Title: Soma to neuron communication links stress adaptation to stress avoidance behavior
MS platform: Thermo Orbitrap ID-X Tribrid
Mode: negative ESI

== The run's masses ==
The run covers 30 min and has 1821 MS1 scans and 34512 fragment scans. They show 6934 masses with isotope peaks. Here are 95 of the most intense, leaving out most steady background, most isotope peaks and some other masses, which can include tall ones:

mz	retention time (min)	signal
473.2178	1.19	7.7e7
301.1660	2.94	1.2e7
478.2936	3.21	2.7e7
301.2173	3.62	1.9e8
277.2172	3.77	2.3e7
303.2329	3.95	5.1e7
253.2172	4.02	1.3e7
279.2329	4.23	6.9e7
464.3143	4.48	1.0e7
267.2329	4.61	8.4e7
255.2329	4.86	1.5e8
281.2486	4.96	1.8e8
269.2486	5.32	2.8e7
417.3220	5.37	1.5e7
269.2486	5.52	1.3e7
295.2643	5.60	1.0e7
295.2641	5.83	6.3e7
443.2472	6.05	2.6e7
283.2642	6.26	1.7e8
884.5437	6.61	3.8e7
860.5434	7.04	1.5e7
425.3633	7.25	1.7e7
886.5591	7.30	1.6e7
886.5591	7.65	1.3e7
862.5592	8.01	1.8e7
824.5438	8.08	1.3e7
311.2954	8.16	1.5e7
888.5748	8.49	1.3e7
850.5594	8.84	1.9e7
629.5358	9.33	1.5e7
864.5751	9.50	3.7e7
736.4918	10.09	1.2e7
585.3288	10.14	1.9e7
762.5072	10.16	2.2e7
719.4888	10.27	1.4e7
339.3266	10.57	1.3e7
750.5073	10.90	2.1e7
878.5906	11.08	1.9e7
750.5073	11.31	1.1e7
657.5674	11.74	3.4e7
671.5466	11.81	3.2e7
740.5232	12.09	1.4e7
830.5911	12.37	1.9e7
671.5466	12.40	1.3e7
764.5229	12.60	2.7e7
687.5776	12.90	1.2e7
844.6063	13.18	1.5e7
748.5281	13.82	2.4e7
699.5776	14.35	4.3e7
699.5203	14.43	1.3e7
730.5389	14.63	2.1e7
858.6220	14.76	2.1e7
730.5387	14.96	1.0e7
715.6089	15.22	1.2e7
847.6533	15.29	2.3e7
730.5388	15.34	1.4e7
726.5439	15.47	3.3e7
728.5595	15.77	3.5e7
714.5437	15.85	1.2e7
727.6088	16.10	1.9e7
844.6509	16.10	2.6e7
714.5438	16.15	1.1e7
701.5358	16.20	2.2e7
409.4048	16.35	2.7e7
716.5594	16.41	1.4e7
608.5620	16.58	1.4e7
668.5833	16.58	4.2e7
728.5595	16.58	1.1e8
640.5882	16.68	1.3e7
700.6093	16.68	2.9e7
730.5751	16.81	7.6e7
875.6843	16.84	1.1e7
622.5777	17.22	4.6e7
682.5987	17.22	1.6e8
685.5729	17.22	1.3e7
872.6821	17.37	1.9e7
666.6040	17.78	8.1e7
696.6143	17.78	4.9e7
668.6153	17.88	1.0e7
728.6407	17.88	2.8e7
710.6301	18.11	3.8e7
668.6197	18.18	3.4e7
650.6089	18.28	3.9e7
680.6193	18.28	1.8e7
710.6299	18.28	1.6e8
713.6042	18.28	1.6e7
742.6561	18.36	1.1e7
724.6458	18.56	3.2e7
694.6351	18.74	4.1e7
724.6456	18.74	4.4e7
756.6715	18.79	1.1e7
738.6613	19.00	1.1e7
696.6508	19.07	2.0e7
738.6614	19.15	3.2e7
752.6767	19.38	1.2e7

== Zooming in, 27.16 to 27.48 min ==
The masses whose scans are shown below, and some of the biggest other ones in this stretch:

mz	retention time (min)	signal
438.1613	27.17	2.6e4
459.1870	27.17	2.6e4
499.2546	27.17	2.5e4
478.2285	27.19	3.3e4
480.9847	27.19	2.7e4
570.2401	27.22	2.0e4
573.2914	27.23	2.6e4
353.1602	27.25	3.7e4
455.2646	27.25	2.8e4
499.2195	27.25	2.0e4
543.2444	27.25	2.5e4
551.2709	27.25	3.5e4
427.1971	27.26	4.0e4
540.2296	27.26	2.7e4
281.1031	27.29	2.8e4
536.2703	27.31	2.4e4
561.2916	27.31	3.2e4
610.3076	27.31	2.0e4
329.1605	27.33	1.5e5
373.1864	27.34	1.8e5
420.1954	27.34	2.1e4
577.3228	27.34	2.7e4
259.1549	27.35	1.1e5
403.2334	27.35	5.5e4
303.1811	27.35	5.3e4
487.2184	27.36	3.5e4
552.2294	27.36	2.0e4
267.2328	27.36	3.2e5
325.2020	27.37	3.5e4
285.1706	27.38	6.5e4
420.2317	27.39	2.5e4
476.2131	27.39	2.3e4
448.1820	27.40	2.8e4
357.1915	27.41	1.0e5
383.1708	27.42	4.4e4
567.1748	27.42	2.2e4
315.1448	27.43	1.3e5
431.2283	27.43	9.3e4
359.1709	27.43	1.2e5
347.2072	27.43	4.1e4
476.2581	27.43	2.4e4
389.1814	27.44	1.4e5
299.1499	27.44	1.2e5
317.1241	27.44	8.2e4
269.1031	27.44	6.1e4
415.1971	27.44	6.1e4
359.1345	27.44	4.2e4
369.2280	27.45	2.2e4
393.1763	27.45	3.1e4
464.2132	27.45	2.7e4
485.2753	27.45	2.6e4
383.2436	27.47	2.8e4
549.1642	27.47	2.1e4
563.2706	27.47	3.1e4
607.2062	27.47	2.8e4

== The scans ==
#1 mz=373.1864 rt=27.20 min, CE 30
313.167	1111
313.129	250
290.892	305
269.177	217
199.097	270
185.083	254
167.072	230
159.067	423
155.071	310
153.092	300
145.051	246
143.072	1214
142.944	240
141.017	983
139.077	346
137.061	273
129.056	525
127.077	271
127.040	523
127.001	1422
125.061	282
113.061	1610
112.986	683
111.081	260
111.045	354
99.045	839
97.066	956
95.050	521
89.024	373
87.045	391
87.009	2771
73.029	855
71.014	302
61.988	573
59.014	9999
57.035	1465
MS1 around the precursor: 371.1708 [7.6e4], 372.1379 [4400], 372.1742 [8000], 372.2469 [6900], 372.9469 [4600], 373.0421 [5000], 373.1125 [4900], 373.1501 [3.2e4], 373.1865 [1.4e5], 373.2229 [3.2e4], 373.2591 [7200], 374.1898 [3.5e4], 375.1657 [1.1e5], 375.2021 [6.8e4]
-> The ion is C18H29O8-. Estimated probability 1.00.
Assigned peaks: 57.035 C3H5O-; 59.014 C2H3O2-; 73.029 C3H5O2-; 87.009 C3H3O3-; 95.050 C6H7O-; 97.066 C6H9O-; 99.045 C5H7O2-; 113.061 C6H9O2-; 127.040 C6H7O3-; 129.056 C6H9O3-; 143.072 C7H11O3-; 159.067 C7H11O4-

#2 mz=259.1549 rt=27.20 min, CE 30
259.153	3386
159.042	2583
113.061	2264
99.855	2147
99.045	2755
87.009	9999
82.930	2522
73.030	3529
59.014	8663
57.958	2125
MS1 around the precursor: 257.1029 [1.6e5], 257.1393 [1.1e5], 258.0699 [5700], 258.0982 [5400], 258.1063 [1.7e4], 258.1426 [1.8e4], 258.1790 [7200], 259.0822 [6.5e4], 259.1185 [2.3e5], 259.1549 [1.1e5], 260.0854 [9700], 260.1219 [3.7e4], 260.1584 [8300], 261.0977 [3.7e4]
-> The ion is C13H23O5-. Estimated probability 0.99.
Assigned peaks: 59.014 C2H3O2-; 73.030 C3H5O2-; 87.009 C3H3O3-; 99.045 C5H7O2-; 113.061 C6H9O2-; 259.153 precursor

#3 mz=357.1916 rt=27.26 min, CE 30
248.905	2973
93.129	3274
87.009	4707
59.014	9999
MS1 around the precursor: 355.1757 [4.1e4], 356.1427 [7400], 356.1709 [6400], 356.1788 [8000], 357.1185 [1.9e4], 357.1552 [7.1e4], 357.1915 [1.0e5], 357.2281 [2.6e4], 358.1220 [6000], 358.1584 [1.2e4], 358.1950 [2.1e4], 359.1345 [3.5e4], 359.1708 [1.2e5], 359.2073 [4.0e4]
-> The ion is C18H29O7-. Estimated probability 0.93.
Assigned peaks: 59.014 C2H3O2-; 87.009 C3H3O3-

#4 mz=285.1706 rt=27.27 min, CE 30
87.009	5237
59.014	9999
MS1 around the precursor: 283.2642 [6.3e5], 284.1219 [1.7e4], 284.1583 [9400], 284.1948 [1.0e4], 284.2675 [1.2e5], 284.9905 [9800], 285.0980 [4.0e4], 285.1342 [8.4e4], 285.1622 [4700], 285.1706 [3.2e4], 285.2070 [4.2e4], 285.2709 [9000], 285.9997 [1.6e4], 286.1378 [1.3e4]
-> The ion is C15H25O5-. Estimated probability 0.93.
Assigned peaks: 59.014 C2H3O2-; 87.009 C3H3O3-

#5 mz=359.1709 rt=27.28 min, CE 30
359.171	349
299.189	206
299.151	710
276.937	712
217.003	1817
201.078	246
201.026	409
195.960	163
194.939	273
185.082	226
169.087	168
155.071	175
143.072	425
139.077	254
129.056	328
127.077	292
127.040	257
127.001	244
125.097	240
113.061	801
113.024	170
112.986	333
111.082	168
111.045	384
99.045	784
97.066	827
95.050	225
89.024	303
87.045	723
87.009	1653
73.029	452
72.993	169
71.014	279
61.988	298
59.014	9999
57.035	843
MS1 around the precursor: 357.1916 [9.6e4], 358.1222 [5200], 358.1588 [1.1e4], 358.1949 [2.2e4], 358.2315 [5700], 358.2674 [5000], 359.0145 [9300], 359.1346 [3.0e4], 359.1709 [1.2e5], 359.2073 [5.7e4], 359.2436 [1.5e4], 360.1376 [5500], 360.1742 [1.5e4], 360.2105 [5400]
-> The ion is C17H27O8-. Estimated probability 0.99.
Assigned peaks: 57.035 C3H5O-; 59.014 C2H3O2-; 73.029 C3H5O2-; 87.009 C3H3O3-; 87.045 C4H7O2-; 97.066 C6H9O-; 99.045 C5H7O2-; 113.061 C6H9O2-; 143.072 C7H11O3-; 359.171 precursor

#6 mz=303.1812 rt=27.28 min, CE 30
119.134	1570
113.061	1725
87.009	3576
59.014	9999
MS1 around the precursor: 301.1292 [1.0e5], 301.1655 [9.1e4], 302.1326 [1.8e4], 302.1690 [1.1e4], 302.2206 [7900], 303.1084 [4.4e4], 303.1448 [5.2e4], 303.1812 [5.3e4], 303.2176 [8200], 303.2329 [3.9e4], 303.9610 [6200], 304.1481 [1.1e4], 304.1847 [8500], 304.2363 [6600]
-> The ion is C15H27O6-. Estimated probability 0.98.
Assigned peaks: 59.014 C2H3O2-; 87.009 C3H3O3-; 113.061 C6H9O2-

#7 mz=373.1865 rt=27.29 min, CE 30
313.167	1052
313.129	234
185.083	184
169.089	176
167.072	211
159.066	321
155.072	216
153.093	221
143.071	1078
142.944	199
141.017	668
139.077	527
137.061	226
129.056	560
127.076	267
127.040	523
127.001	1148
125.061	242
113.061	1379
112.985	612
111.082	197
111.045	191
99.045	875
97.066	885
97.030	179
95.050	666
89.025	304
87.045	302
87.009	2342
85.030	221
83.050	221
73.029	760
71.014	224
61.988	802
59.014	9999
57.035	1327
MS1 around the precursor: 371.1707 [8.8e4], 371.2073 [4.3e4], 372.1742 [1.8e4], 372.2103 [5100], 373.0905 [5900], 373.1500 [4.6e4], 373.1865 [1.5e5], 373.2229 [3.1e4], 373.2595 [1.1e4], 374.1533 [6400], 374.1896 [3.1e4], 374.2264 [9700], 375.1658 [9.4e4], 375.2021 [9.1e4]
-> The ion is C18H29O8-. Estimated probability 1.00.
Assigned peaks: 57.035 C3H5O-; 59.014 C2H3O2-; 73.029 C3H5O2-; 87.009 C3H3O3-; 95.050 C6H7O-; 97.066 C6H9O-; 99.045 C5H7O2-; 113.061 C6H9O2-; 127.040 C6H7O3-; 129.056 C6H9O3-; 139.077 C8H11O2-; 143.071 C7H11O3-

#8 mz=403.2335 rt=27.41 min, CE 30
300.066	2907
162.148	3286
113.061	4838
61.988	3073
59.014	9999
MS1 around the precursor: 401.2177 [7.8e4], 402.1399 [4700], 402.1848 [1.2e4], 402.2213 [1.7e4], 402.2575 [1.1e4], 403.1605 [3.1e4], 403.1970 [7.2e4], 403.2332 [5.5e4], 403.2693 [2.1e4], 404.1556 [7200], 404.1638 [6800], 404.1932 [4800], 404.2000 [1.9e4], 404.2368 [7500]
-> Ion formula probably C20H35O8-. Estimated probability 0.77. The spectrum may be mixed.
Assigned peaks: 59.014 C2H3O2-; 113.061 C6H9O2-

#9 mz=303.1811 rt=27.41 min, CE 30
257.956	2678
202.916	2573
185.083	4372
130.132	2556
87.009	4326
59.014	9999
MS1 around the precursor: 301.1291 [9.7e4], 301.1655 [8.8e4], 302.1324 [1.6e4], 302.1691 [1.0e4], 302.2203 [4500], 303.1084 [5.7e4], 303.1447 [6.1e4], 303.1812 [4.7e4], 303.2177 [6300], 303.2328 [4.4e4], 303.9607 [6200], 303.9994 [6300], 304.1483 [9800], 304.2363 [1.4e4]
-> Ion formula probably C15H27O6-. Estimated probability 0.62. The spectrum may be mixed.
Assigned peaks: 59.014 C2H3O2-; 87.009 C3H3O3-; 185.083 C9H13O4-

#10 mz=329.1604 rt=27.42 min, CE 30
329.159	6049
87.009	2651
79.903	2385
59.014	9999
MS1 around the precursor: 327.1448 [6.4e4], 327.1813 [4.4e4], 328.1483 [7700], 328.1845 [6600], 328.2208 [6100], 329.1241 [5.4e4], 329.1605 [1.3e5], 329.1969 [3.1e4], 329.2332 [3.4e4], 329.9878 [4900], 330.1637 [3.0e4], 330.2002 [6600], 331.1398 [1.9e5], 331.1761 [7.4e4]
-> Ion formula probably C16H25O7-. Estimated probability 0.72.
Assigned peaks: 59.014 C2H3O2-; 87.009 C3H3O3-; 329.159 precursor

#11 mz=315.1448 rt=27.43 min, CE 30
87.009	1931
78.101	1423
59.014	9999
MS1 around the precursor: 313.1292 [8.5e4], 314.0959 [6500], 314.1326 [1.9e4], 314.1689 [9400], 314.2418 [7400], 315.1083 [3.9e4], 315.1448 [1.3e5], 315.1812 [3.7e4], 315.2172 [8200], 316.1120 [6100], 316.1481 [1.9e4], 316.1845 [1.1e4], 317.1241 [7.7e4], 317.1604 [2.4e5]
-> Ion formula probably C15H23O7-. Estimated probability 0.64.
Assigned peaks: 59.014 C2H3O2-; 87.009 C3H3O3-

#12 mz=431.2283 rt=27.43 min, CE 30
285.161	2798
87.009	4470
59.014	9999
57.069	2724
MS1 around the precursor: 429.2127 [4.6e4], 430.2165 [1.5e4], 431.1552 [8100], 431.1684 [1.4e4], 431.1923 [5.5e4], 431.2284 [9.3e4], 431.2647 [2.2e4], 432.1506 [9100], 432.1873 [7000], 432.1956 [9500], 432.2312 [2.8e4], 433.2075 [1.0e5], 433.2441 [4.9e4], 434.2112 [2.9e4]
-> Ion formula probably C21H35O9-. Estimated probability 0.64. The spectrum may be mixed.
Assigned peaks: 59.014 C2H3O2-; 87.009 C3H3O3-

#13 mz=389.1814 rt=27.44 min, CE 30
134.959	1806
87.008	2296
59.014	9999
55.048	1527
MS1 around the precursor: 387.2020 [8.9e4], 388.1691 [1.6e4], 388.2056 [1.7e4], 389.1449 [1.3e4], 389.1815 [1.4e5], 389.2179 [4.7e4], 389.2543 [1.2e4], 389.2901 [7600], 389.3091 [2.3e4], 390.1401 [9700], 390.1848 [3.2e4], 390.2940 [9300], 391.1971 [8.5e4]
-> Ion formula probably C18H29O9-. Estimated probability 0.77.
Assigned peaks: 59.014 C2H3O2-; 87.008 C3H3O3-

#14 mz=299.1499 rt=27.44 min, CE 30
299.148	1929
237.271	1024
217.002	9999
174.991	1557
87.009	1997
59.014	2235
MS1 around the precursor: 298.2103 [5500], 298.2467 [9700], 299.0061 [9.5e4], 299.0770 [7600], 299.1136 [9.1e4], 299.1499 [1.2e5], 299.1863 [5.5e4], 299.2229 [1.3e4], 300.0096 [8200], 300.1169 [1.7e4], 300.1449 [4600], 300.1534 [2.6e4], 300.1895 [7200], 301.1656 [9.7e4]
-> Ion formula probably C15H23O6-. Another ion of the same compound would help confirm this. Much of the strong signal is not assigned to this ion. The spectrum may be mixed.

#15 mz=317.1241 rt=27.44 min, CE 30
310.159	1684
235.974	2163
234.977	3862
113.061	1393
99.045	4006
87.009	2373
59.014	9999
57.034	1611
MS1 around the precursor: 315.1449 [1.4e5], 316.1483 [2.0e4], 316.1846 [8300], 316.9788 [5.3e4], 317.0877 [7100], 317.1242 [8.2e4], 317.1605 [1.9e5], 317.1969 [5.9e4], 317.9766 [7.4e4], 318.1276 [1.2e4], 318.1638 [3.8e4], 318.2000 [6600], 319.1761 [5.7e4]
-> Ion formula probably C14H21O8-. The call may need more than this one scan. Estimated probability 0.82. The spectrum may be mixed.
Assigned peaks: 57.034 C3H5O-; 59.014 C2H3O2-; 87.009 C3H3O3-; 99.045 C5H7O2-; 113.061 C6H9O2-

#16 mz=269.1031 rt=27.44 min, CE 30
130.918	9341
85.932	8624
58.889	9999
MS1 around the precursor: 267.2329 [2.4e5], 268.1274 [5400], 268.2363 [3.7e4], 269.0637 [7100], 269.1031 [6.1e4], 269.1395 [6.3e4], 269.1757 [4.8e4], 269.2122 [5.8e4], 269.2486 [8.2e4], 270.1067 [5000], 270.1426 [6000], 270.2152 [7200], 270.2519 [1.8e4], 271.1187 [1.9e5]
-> The ion is C13H17O6-. This scan alone may not settle the call. The spectrum may be mixed.

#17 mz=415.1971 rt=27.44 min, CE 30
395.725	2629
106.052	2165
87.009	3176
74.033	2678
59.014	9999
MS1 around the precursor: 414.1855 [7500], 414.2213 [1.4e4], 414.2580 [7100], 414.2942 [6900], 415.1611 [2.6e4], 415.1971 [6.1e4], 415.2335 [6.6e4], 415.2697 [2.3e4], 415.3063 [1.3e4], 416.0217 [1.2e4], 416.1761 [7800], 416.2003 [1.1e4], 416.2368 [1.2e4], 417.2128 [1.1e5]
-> Ion formula probably C20H31O9-. Estimated probability 0.54. The spectrum may be mixed.
Assigned peaks: 59.014 C2H3O2-; 87.009 C3H3O3-

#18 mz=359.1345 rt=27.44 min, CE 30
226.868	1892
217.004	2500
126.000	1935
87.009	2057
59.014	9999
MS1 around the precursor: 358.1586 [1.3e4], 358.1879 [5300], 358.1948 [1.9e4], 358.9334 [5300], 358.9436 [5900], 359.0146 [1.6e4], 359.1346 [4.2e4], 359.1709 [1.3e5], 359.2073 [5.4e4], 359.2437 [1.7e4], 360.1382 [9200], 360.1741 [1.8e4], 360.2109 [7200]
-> The ion is C16H23O9-. Estimated probability 0.93.
Assigned peaks: 59.014 C2H3O2-; 87.009 C3H3O3-

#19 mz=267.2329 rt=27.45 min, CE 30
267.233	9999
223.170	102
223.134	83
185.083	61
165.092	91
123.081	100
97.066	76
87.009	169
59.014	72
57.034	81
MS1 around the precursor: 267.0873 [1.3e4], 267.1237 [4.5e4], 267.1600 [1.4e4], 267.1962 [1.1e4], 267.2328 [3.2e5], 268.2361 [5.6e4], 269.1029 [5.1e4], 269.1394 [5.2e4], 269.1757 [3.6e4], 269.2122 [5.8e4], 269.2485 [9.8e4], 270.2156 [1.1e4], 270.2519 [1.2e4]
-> Likely formula C17H32O2 ([M-H]-, ion C17H31O2-). Estimated probability 0.85.
Assigned peaks: 57.034 C3H5O-; 59.014 C2H3O2-; 97.066 C6H9O-; 123.081 C8H11O-; 223.170 C14H23O2- (loss of C3H8); 267.233 precursor

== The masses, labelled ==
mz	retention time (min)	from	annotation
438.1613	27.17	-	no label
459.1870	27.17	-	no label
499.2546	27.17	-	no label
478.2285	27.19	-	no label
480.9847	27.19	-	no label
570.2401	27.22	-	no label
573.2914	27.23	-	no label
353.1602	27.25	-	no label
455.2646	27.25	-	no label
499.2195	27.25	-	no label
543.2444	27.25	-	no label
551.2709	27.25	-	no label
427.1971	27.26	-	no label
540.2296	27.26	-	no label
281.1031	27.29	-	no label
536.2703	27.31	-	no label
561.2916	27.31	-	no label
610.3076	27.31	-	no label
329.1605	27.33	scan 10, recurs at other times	tentatively C16H25O7- (perhaps background, or a peak's tail)
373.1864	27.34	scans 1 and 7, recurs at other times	C18H29O8- (perhaps background, or a peak's tail)
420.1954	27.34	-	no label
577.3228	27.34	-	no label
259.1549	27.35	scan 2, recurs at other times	C13H23O5- (perhaps background, or a peak's tail)
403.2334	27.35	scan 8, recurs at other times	tentatively C20H35O8- (the spectrum may be mixed) (perhaps background, or a peak's tail)
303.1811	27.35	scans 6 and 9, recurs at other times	C15H27O6- (perhaps background, or a peak's tail)
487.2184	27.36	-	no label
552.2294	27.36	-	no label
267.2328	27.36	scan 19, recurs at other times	probably C17H32O2 [M-H]- (perhaps background, or a peak's tail)
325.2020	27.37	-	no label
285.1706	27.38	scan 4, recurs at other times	C15H25O5- (perhaps background, or a peak's tail)
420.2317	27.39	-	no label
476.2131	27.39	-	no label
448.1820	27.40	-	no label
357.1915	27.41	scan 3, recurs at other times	C18H29O7- (perhaps background, or a peak's tail)
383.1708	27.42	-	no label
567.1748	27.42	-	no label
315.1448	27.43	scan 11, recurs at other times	tentatively C15H23O7- (perhaps background, or a peak's tail)
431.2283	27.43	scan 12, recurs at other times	tentatively C21H35O9- (the spectrum may be mixed) (perhaps background, or a peak's tail)
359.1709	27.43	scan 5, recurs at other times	C17H27O8- (perhaps background, or a peak's tail)
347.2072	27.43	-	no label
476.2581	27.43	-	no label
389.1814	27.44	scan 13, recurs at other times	tentatively C18H29O9- (perhaps background, or a peak's tail)
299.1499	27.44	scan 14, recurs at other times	tentatively C15H23O6- (the spectrum may be mixed) (perhaps background, or a peak's tail)
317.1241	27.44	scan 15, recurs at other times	tentatively C14H21O8- (the spectrum may be mixed) (perhaps background, or a peak's tail)
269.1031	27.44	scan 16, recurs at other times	probably C13H17O6- (the spectrum may be mixed) (perhaps background, or a peak's tail)
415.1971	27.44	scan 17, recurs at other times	tentatively C20H31O9- (the spectrum may be mixed) (perhaps background, or a peak's tail)
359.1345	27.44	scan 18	C16H23O9-
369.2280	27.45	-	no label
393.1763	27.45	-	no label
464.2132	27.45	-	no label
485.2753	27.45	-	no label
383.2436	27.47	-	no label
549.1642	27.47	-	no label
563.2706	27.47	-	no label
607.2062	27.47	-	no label